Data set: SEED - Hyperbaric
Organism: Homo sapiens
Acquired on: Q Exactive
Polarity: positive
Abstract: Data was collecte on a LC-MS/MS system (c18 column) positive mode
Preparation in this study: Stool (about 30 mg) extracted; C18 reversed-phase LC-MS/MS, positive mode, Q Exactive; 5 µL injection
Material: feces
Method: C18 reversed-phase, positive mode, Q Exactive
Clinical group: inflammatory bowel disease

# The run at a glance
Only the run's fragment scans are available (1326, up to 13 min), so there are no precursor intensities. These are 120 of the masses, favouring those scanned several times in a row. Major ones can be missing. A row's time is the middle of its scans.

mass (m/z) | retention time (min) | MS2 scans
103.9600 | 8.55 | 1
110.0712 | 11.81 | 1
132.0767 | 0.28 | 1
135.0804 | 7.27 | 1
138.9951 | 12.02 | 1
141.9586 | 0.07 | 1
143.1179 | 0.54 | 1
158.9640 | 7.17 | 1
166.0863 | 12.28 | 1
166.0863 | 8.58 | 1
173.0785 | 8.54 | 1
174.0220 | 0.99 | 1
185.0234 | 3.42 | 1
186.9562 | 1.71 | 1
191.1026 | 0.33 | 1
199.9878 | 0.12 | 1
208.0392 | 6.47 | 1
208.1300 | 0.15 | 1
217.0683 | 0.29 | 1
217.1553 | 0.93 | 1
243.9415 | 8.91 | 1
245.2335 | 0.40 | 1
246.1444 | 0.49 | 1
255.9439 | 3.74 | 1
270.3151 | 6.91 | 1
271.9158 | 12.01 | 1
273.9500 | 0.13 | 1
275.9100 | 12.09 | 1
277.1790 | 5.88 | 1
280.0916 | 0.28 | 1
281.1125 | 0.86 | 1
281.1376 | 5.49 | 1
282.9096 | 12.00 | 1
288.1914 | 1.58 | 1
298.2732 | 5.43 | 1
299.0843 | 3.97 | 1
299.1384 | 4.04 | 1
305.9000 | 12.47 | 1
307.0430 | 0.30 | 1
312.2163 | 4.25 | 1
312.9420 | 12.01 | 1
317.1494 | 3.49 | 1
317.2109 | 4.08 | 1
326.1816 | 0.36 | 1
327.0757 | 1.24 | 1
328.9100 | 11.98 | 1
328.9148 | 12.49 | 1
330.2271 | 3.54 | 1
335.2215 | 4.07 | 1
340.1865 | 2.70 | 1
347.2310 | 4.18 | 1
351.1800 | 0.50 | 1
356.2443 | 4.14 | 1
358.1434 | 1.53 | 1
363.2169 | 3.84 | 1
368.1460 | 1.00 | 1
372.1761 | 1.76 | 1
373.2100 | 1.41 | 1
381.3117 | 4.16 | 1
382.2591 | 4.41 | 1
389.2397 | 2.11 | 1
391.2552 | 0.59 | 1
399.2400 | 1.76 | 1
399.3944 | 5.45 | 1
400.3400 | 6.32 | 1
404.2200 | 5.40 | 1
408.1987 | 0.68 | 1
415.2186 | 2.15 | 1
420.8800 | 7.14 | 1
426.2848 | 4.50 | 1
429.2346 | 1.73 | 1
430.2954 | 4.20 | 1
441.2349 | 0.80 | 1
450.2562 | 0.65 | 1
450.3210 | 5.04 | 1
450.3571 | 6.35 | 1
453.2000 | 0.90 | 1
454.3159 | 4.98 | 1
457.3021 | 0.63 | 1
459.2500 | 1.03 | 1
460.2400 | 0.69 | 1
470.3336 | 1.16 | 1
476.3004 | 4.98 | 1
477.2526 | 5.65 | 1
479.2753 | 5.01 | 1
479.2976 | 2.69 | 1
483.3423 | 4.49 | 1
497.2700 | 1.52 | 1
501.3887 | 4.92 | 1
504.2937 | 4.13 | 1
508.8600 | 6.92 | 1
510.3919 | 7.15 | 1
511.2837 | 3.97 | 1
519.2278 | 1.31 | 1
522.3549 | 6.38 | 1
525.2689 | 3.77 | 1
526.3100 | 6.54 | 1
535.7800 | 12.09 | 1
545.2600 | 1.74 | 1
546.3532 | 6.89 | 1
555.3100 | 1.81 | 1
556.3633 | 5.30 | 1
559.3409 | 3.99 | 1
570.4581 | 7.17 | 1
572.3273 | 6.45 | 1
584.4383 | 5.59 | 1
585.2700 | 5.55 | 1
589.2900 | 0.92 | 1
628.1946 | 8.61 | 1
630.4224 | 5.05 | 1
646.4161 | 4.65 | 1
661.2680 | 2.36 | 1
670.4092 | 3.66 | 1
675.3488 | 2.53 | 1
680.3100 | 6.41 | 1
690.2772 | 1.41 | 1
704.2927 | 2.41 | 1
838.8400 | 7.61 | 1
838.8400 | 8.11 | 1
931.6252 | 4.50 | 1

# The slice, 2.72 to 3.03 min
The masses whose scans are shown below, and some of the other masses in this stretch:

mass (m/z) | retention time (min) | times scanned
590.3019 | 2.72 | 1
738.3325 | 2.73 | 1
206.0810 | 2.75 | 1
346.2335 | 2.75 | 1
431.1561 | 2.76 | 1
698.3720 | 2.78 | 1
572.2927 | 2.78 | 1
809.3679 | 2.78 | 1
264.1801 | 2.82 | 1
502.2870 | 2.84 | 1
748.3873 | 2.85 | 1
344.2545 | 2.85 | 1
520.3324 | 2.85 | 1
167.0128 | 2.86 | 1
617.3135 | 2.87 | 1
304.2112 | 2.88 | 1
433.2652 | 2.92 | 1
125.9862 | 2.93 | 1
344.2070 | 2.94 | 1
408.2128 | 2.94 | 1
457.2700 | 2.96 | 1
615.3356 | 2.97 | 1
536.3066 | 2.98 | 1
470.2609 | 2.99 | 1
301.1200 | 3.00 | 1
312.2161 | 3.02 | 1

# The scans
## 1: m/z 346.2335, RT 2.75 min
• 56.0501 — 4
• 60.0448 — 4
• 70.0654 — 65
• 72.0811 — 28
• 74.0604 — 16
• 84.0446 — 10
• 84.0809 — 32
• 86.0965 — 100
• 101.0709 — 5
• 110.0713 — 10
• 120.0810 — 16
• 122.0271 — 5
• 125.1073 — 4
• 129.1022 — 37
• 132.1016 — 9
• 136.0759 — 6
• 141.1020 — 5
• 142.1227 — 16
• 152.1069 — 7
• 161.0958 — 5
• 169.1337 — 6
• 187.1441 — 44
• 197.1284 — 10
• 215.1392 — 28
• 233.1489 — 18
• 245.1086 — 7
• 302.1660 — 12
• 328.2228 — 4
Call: C16H32N3O5+; most likely C16H31N3O5 as [M+H]+. No structure assigned.
Possible structures for C16H31N3O5 [M+H]+ (probability):
  Thr-Ile-Ile, CCC(C)C(NC(=O)C(NC(=O)C(N)C(C)O)C(C)CC)C(=O)O: 0.13
  Thr-Ile-Leu, CCC(C)C(NC(=O)C(N)C(C)O)C(=O)NC(CC(C)C)C(=O)O: 0.07
  Thr-Leu-Ile, CCC(C)C(NC(=O)C(CC(C)C)NC(=O)C(N)C(C)O)C(=O)O: 0.05
  not listed: 0.75
Annotated peaks:
  328.2228 C16H30N3O4+ (H2O lost)
  233.1489 C10H21N2O4+
  215.1392 C10H19N2O3+
  197.1284 C10H17N2O2+
  187.1441 C9H19N2O2+
  169.1337 C9H17N2O+
  161.0958 C11H13O+
  152.1069 C9H14NO+
  142.1227 C8H16NO+
  141.1020 C7H13N2O+
  136.0759 C8H10NO+
  132.1016 C6H14NO2+
  129.1022 C6H13N2O+
  125.1073 C7H13N2+
  120.0810 C8H10N+
  110.0713 C5H8N3+
  101.0709 C4H9N2O+
  86.0965 C5H12N+
  84.0809 C5H10N+
  84.0446 C4H6NO+
  74.0604 C3H8NO+
  72.0811 C4H10N+
  70.0654 C4H8N+
  60.0448 C2H6NO+
  56.0501 C3H6N+

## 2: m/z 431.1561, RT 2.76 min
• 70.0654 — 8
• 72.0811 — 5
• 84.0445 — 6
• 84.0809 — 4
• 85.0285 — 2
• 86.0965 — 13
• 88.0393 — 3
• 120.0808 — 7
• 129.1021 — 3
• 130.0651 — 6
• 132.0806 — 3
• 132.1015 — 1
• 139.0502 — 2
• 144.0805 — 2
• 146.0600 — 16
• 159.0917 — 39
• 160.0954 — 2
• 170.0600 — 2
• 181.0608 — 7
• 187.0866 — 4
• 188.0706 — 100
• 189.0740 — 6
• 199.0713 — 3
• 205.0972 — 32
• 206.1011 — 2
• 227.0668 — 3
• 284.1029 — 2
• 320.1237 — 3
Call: C20H23N4O7+; most likely C20H22N4O7 as [M+H]+. No structure assigned. Likely class: Carboxylic acids and derivatives.
Possible structures (probability):
  O=C(O)CC(NC(=O)C1CCC(=O)N1)C(=O)NC(Cc1c[nH]c2ccccc12)C(=O)O as [M+H]+ (in silico): 0.18
  NC(CCC(=O)O)C(=O)NC(CC(=O)O)C(=O)NC(Cc1c[nH]c2ccccc12)C(=O)O as [M+H-H2O]+: 0.06
  not listed: 0.76
Annotated peaks:
  205.0972 C11H13N2O2+
  188.0706 C11H10NO2+
  187.0866 C11H11N2O+
  181.0608 C8H9N2O3+
  159.0917 C10H11N2+
  146.0600 C9H8NO+
  130.0651 C9H8N+
  120.0808 C8H10N+
  86.0965 C5H12N+
  84.0445 C4H6NO+
  72.0811 C4H10N+
  70.0654 C4H8N+

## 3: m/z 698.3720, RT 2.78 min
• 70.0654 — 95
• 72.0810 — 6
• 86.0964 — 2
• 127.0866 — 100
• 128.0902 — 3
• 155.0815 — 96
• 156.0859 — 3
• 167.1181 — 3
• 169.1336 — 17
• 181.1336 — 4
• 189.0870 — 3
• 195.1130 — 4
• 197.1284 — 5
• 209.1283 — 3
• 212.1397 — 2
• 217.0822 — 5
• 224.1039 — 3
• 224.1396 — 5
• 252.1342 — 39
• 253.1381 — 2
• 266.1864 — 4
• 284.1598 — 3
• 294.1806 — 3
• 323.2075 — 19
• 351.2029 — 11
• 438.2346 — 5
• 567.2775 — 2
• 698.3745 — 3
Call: C31H52N7O11+; most likely C31H51N7O11 as [M+H]+. No structure assigned.
Possible structures for C31H51N7O11 [M+H]+ (probability):
  CCC(C)C(NC(=O)C(CCC(=O)O)NC(=O)C(CO)NC(=O)C(NC(=O)C1CCCN1C(=O)C1CCCN1C(=O)CN)C(C)C)C(=O)O (in silico): 0.07
  CC(C)CC(NC(=O)C(CCC(=O)O)NC(=O)C(CO)NC(=O)C(NC(=O)C1CCCN1C(=O)C1CCCN1C(=O)CN)C(C)C)C(=O)O (in silico): 0.06
  not listed: 0.87
Annotated peaks:
  698.3745 precursor
  351.2029 C17H27N4O4+
  252.1342 C12H18N3O3+
  224.1396 C11H18N3O2+
  217.0822 C8H13N2O5+
  197.1284 C10H17N2O2+
  181.1336 C10H17N2O+
  169.1336 C9H17N2O+
  155.0815 C7H11N2O2+
  127.0866 C6H11N2O+
  72.0810 C4H10N+
  70.0654 C4H8N+

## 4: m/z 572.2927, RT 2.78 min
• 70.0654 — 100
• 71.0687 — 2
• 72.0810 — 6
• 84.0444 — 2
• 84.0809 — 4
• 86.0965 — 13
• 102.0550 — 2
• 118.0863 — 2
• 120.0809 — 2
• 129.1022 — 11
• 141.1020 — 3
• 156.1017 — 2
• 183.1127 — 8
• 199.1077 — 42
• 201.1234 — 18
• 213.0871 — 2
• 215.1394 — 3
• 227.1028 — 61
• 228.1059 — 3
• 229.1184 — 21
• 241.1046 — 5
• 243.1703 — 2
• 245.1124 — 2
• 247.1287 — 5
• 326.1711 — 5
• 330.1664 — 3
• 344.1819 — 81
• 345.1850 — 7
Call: C25H42N5O10+; most likely C25H41N5O10 as [M+H]+. No structure assigned. Likely class: Polypeptides.
Annotated peaks:
  344.1819 C15H26N3O6+
  326.1711 C15H24N3O5+
  247.1287 C10H19N2O5+
  229.1184 C10H17N2O4+
  227.1028 C10H15N2O4+
  201.1234 C9H17N2O3+
  199.1077 C9H15N2O3+
  183.1127 C9H15N2O2+
  129.1022 C6H13N2O+
  86.0965 C5H12N+
  84.0809 C5H10N+
  72.0810 C4H10N+
  70.0654 C4H8N+

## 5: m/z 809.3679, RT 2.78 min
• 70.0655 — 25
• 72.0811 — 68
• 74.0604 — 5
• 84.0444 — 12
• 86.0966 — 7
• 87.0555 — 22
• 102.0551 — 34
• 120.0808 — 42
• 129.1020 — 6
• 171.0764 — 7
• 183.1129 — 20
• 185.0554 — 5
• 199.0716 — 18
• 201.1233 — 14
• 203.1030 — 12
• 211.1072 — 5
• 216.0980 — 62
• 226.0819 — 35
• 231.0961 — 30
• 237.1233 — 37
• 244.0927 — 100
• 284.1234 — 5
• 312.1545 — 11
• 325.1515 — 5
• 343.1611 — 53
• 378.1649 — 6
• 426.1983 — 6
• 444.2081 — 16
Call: Tentative composition C38H54N6NaO12+. Another ion of the same compound would help confirm this.
Annotated peaks:
  244.0927 C9H14N3O5+
  237.1233 C12H17N2O3+
  226.0819 C9H12N3O4+
  216.0980 C8H14N3O4+
  211.1072 C10H15N2O3+
  203.1030 C8H15N2O4+
  201.1233 C9H17N2O3+
  199.0716 C8H11N2O4+
  183.1129 C9H15N2O2+
  171.0764 C7H11N2O3+
  129.1020 C6H13N2O+
  120.0808 C8H10N+
  102.0551 C4H8NO2+
  87.0555 C3H7N2O+
  86.0966 C5H12N+
  84.0444 C4H6NO+
  74.0604 C3H8NO+
  72.0811 C4H10N+
  70.0655 C4H8N+

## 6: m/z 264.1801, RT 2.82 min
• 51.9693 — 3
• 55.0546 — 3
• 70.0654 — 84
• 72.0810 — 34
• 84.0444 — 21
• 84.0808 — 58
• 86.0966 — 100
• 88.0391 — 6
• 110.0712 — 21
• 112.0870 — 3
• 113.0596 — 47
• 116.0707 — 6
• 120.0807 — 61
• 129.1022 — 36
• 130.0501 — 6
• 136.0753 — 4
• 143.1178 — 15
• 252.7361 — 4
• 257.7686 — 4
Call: Tentative composition C12H26NO5+.
Annotated peaks:
  130.0501 C5H8NO3+
  120.0807 C8H10N+
  116.0707 C5H10NO2+
  113.0596 C6H9O2+
  88.0391 C3H6NO2+
  86.0966 C5H12N+
  84.0808 C5H10N+
  84.0444 C4H6NO+
  72.0810 C4H10N+
  70.0654 C4H8N+

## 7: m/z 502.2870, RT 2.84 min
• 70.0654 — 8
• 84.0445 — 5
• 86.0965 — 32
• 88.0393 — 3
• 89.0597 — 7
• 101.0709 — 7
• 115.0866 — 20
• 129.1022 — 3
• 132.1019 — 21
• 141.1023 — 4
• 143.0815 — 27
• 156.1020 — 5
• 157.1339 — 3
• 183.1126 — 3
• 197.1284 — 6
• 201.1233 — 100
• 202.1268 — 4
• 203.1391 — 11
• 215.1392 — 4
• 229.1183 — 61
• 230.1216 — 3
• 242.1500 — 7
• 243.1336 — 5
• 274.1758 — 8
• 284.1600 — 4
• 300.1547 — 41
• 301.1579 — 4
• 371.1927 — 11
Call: C22H40N5O8+; most likely C22H39N5O8 as [M+H]+. No structure assigned.
Annotated peaks:
  371.1927 C16H27N4O6+
  300.1547 C13H22N3O5+
  284.1600 C13H22N3O4+
  274.1758 C12H24N3O4+
  243.1336 C11H19N2O4+
  242.1500 C11H20N3O3+
  229.1183 C10H17N2O4+
  203.1391 C9H19N2O3+
  201.1233 C9H17N2O3+
  197.1284 C10H17N2O2+
  156.1020 C8H14NO2+
  143.0815 C6H11N2O2+
  132.1019 C6H14NO2+
  115.0866 C5H11N2O+
  101.0709 C4H9N2O+
  89.0597 C4H9O2+
  86.0965 C5H12N+
  84.0445 C4H6NO+
  70.0654 C4H8N+

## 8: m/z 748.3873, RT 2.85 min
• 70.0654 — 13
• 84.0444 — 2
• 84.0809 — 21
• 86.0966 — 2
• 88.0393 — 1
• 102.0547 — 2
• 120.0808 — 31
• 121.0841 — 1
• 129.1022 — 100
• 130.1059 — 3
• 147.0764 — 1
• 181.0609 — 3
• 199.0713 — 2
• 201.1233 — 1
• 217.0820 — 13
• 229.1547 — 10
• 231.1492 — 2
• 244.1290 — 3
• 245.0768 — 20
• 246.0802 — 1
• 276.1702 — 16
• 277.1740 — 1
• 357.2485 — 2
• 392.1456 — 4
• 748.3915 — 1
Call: Ion formula C35H54N7O11+; adduct and structure open. Likely class: Polypeptides.
Annotated peaks:
  748.3915 precursor
  276.1702 C15H22N3O2+
  245.0768 C9H13N2O6+
  229.1547 C11H21N2O3+
  217.0820 C8H13N2O5+
  129.1022 C6H13N2O+
  120.0808 C8H10N+
  84.0809 C5H10N+
  70.0654 C4H8N+

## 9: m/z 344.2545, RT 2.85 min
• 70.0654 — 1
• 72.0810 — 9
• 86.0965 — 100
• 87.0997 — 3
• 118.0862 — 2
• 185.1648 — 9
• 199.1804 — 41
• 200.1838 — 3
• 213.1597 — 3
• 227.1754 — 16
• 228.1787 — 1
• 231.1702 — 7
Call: [M+H]+ of C17H33N3O4; a weak lead is Val-Leu-Ile, CCC(C)C(NC(=O)C(CC(C)C)NC(=O)C(N)C(C)C)C(=O)O or something close to it. Likely class: Polypeptides.
Annotated peaks:
  231.1702 C11H23N2O3+
  227.1754 C12H23N2O2+
  199.1804 C11H23N2O+
  185.1648 C10H21N2O+
  86.0965 C5H12N+
  72.0810 C4H10N+

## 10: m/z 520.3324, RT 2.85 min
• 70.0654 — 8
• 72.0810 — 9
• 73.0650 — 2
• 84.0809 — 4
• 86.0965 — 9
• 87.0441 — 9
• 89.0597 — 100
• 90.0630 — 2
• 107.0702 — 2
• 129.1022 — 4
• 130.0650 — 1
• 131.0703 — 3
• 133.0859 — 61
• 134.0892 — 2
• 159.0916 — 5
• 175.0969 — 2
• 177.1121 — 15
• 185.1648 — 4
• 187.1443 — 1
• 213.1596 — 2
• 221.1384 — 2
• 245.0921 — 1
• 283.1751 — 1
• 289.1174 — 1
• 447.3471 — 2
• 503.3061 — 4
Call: Ion formula C22H50NO12+; adduct and structure open. Likely class: Organooxygen compounds.
Annotated peaks:
  503.3061 C22H47O12+ (NH3 lost)
  177.1121 C8H17O4+
  133.0859 C6H13O3+
  89.0597 C4H9O2+
  87.0441 C4H7O2+

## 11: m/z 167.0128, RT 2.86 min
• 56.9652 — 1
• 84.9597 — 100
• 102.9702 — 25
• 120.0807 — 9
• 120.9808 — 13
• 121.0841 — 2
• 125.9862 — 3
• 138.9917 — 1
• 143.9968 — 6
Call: Likely calcium adduct ion: CaC5H7N2O2+.

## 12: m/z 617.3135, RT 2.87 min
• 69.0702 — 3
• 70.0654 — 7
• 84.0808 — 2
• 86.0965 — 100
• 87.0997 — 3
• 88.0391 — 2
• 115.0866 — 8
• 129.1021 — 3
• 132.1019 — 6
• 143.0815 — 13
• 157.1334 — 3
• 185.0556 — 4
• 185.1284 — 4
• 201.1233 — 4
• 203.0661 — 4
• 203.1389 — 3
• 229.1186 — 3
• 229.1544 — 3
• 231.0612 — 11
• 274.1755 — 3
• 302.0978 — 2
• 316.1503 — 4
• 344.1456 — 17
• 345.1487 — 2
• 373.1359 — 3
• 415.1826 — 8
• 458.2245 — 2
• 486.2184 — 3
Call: C26H45N6O11+; most likely C26H44N6O11 as [M+H]+. No structure assigned.
Annotated peaks:
  415.1826 C17H27N4O8+
  344.1456 C14H22N3O7+
  316.1503 C13H22N3O6+
  231.0612 C8H11N2O6+
  203.0661 C7H11N2O5+
  201.1233 C9H17N2O3+
  185.1284 C9H17N2O2+
  185.0556 C7H9N2O4+
  143.0815 C6H11N2O2+
  132.1019 C6H14NO2+
  115.0866 C5H11N2O+
  86.0965 C5H12N+
  70.0654 C4H8N+

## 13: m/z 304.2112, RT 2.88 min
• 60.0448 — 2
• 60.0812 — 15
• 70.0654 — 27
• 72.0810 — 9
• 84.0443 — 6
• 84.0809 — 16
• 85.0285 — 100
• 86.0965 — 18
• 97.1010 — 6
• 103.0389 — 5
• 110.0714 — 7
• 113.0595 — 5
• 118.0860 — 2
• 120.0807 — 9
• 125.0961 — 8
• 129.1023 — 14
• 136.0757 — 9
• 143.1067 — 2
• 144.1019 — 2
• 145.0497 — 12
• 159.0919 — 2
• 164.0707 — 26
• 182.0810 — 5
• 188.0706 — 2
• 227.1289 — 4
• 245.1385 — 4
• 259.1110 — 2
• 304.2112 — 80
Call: Lipid: CAR 8:0;O (C15H29NO5, [M+H]+).
Annotated peaks:
  304.2112 precursor
  245.1385 C12H21O5+ (C3H9N lost)
  227.1289 C12H19O4+
  164.0707 C9H10NO2+
  145.0497 C6H9O4+
  136.0757 C8H10NO+
  125.0961 C8H13O+
  120.0807 C8H10N+
  113.0595 C6H9O2+
  103.0389 C4H7O3+
  97.1010 C7H13+
  86.0965 C5H12N+
  85.0285 C4H5O2+
  84.0809 C5H10N+
  84.0443 C4H6NO+
  72.0810 C4H10N+
  70.0654 C4H8N+
  60.0812 C3H10N+

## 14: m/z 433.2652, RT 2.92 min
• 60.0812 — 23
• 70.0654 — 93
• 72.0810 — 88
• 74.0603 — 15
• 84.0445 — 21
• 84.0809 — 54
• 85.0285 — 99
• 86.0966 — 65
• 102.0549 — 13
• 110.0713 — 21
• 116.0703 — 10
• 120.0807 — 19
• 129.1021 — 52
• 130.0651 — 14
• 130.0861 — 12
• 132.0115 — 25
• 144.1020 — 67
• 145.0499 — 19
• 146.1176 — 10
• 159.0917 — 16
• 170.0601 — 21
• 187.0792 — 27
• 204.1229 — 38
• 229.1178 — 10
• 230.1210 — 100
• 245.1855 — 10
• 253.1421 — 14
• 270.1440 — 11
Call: C19H37N4O7+; most likely C19H36N4O7 as [M+H]+. No structure assigned. Likely class: Carboxylic acids and derivatives. A better scan would help confirm this.
Annotated peaks:
  270.1440 C12H20N3O4+
  253.1421 C12H19N3O3+•
  245.1855 C12H25N2O3+
  229.1178 C10H17N2O4+
  204.1229 C9H18NO4+
  170.0601 C11H8NO+
  159.0917 C10H11N2+
  146.1176 C7H16NO2+
  145.0499 C6H9O4+
  144.1020 C7H14NO2+
  130.0861 C6H12NO2+
  130.0651 C9H8N+
  129.1021 C6H13N2O+
  120.0807 C8H10N+
  116.0703 C5H10NO2+
  110.0713 C5H8N3+
  102.0549 C4H8NO2+
  86.0966 C5H12N+
  85.0285 C4H5O2+
  84.0809 C5H10N+
  84.0445 C4H6NO+
  74.0603 C3H8NO+
  72.0810 C4H10N+
  70.0654 C4H8N+
  60.0812 C3H10N+

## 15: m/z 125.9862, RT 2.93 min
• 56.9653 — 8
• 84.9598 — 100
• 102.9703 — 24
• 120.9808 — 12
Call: Likely calcium adduct ion: CaC3H4NO2+.

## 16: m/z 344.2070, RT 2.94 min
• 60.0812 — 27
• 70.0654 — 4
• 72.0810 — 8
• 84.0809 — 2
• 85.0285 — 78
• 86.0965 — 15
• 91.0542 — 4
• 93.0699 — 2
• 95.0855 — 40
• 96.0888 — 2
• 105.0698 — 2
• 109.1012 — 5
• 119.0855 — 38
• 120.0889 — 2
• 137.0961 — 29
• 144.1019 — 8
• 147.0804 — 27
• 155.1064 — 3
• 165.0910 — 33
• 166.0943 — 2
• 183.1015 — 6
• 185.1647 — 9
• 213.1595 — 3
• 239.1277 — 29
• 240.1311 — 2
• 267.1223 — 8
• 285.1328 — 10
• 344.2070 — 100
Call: [M+H]+ of CAR 10:2;O2, C17H29NO6 (rule-based lipid annotation).
Annotated peaks:
  344.2070 precursor
  285.1328 C14H21O6+ (C3H9N lost)
  267.1223 C14H19O5+
  239.1277 C13H19O4+
  183.1015 C10H15O3+
  165.0910 C10H13O2+
  147.0804 C10H11O+
  144.1019 C7H14NO2+
  137.0961 C9H13O+
  119.0855 C9H11+
  109.1012 C8H13+
  95.0855 C7H11+
  91.0542 C7H7+
  86.0965 C5H12N+
  85.0285 C4H5O2+
  72.0810 C4H10N+
  70.0654 C4H8N+
  60.0812 C3H10N+

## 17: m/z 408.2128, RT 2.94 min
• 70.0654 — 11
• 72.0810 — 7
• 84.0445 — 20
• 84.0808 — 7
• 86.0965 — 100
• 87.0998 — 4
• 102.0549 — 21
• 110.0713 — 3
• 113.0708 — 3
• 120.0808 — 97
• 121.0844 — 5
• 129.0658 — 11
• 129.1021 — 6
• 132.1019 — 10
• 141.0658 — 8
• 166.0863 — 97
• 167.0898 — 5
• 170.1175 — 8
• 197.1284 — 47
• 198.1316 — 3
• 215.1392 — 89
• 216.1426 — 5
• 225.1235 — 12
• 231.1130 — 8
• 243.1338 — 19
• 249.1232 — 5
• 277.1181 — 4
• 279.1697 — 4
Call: [M+H]+ of C20H29N3O6; a weak lead is Glu-Ile-Phe, CCC(C)C(NC(=O)C(N)CCC(=O)O)C(=O)NC(Cc1ccccc1)C(=O)O or something close to it. Likely class: Polypeptides.
Annotated peaks:
  249.1232 C13H17N2O3+
  243.1338 C11H19N2O4+
  231.1130 C13H15N2O2+
  225.1235 C11H17N2O3+
  215.1392 C10H19N2O3+
  197.1284 C10H17N2O2+
  170.1175 C9H16NO2+
  166.0863 C9H12NO2+
  141.0658 C6H9N2O2+
  132.1019 C6H14NO2+
  129.1021 C6H13N2O+
  129.0658 C5H9N2O2+
  120.0808 C8H10N+
  102.0549 C4H8NO2+
  86.0965 C5H12N+
  84.0808 C5H10N+
  84.0445 C4H6NO+
  72.0810 C4H10N+
  70.0654 C4H8N+

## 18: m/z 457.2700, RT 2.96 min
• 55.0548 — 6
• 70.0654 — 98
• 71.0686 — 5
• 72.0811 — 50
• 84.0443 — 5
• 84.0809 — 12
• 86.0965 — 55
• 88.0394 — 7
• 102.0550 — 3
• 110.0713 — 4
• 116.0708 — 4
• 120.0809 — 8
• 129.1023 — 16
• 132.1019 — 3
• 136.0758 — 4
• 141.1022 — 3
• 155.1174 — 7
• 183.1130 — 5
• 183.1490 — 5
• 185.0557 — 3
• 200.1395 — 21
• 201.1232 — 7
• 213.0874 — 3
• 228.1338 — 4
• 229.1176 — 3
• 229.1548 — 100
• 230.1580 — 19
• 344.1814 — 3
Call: Low-mass fragments fit 129.1023 C6H13N2O+, 120.0809 C8H10N+, 88.0394 C3H6NO2+, 86.0965 C5H12N+, 84.0809 C5H10N+, 84.0443 C4H6NO+, 72.0811 C4H10N+, 70.0654 C4H8N+, 55.0548 C4H7+. Commonly read as 86.0965 (leucine or isoleucine immonium), 70.0654 (proline immonium), though other structures fit.

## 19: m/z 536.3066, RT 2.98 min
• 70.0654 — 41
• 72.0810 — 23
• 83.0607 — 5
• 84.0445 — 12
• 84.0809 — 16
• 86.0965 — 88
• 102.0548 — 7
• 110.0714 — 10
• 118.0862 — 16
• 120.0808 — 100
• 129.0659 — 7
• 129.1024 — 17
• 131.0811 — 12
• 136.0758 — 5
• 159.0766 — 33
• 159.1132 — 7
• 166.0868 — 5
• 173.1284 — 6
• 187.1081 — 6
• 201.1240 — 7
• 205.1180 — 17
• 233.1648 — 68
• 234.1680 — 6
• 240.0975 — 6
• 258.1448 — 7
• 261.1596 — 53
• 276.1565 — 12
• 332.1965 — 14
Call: C26H42N5O7+; most likely C26H41N5O7 as [M+H]+. No structure assigned.
Annotated peaks:
  332.1965 C18H26N3O3+
  261.1596 C15H21N2O2+
  258.1448 C11H20N3O4+
  240.0975 C10H14N3O4+
  233.1648 C14H21N2O+
  205.1180 C8H17N2O4+
  201.1240 C9H17N2O3+
  187.1081 C8H15N2O3+
  173.1284 C8H17N2O2+
  166.0868 C9H12NO2+
  159.1132 C7H15N2O2+
  159.0766 C6H11N2O3+
  136.0758 C8H10NO+
  131.0811 C5H11N2O2+
  129.1024 C6H13N2O+
  129.0659 C5H9N2O2+
  120.0808 C8H10N+
  118.0862 C5H12NO2+
  110.0714 C5H8N3+
  102.0548 C4H8NO2+
  86.0965 C5H12N+
  84.0809 C5H10N+
  84.0445 C4H6NO+
  83.0607 C4H7N2+
  72.0810 C4H10N+
  70.0654 C4H8N+

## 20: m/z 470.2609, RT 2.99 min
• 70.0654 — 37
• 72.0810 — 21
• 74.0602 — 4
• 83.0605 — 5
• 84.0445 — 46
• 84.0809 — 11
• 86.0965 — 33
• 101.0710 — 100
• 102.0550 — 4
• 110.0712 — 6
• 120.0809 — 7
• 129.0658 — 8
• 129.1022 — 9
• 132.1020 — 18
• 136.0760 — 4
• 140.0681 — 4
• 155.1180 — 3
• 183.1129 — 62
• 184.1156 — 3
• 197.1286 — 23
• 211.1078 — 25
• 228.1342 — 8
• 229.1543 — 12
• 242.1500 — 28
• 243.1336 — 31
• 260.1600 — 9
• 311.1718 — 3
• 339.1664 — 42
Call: C21H36N5O7+; most likely C21H35N5O7 as [M+H]+. No structure assigned. Likely class: Polypeptides.
Annotated peaks:
  339.1664 C15H23N4O5+
  260.1600 C11H22N3O4+
  243.1336 C11H19N2O4+
  242.1500 C11H20N3O3+
  229.1543 C11H21N2O3+
  228.1342 C10H18N3O3+
  211.1078 C10H15N2O3+
  197.1286 C10H17N2O2+
  183.1129 C9H15N2O2+
  132.1020 C6H14NO2+
  129.1022 C6H13N2O+
  129.0658 C5H9N2O2+
  120.0809 C8H10N+
  110.0712 C5H8N3+
  102.0550 C4H8NO2+
  101.0710 C4H9N2O+
  86.0965 C5H12N+
  84.0809 C5H10N+
  84.0445 C4H6NO+
  83.0605 C4H7N2+
  74.0602 C3H8NO+
  72.0810 C4H10N+
  70.0654 C4H8N+

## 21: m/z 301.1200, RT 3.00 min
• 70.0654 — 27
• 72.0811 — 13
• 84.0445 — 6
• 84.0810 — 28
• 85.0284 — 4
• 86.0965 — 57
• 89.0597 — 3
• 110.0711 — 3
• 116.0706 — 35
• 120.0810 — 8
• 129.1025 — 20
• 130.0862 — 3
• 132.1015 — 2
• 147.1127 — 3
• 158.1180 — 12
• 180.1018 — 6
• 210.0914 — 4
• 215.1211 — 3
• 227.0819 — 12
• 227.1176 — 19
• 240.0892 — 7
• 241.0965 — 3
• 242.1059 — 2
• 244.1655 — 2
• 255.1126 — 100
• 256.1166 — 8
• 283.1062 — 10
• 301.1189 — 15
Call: Low-mass fragments fit 129.1025 C6H13N2O+, 120.0810 C8H10N+, 116.0706 C5H10NO2+, 86.0965 C5H12N+, 84.0810 C5H10N+, 84.0445 C4H6NO+, 72.0811 C4H10N+, 70.0654 C4H8N+. Commonly read as 86.0965 (leucine or isoleucine immonium), 84.0810 (lysine or pipecolate immonium), 70.0654 (proline immonium), though other structures fit.

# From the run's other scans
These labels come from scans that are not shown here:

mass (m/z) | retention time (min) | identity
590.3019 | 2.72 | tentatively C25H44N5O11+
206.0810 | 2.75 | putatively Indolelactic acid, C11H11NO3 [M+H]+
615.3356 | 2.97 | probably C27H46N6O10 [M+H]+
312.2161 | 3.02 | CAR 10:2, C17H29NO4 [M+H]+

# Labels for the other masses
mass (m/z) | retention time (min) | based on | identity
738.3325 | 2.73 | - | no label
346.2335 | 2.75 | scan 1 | probably C16H31N3O5 [M+H]+
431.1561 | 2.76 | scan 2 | probably C20H22N4O7 [M+H]+
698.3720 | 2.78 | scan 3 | probably C31H51N7O11 [M+H]+
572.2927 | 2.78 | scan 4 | probably C25H41N5O10 [M+H]+
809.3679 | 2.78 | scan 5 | tentatively C38H54N6NaO12+
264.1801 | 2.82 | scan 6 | tentatively C12H26NO5+
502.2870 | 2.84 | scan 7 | probably C22H39N5O8 [M+H]+
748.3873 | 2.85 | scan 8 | C35H54N7O11+
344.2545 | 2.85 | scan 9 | tentatively Val-Leu-Ile or an isomer, C17H33N3O4 [M+H]+
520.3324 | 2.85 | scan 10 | C22H50NO12+
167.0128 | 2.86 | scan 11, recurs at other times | probably a calcium adduct ion (perhaps background, or a peak's tail)
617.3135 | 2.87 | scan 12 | probably C26H44N6O11 [M+H]+
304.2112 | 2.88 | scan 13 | CAR 8:0;O, C15H29NO5 [M+H]+
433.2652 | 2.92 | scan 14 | probably C19H36N4O7 [M+H]+
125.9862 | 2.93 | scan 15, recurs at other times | probably a calcium adduct ion (perhaps background, or a peak's tail)
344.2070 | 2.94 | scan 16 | CAR 10:2;O2, C17H29NO6 [M+H]+
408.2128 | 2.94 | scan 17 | tentatively Glu-Ile-Phe or an isomer, C20H29N3O6 [M+H]+
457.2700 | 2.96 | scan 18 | no label
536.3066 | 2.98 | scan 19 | probably C26H41N5O7 [M+H]+
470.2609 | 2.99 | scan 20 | probably C21H35N5O7 [M+H]+
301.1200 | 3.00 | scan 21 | no label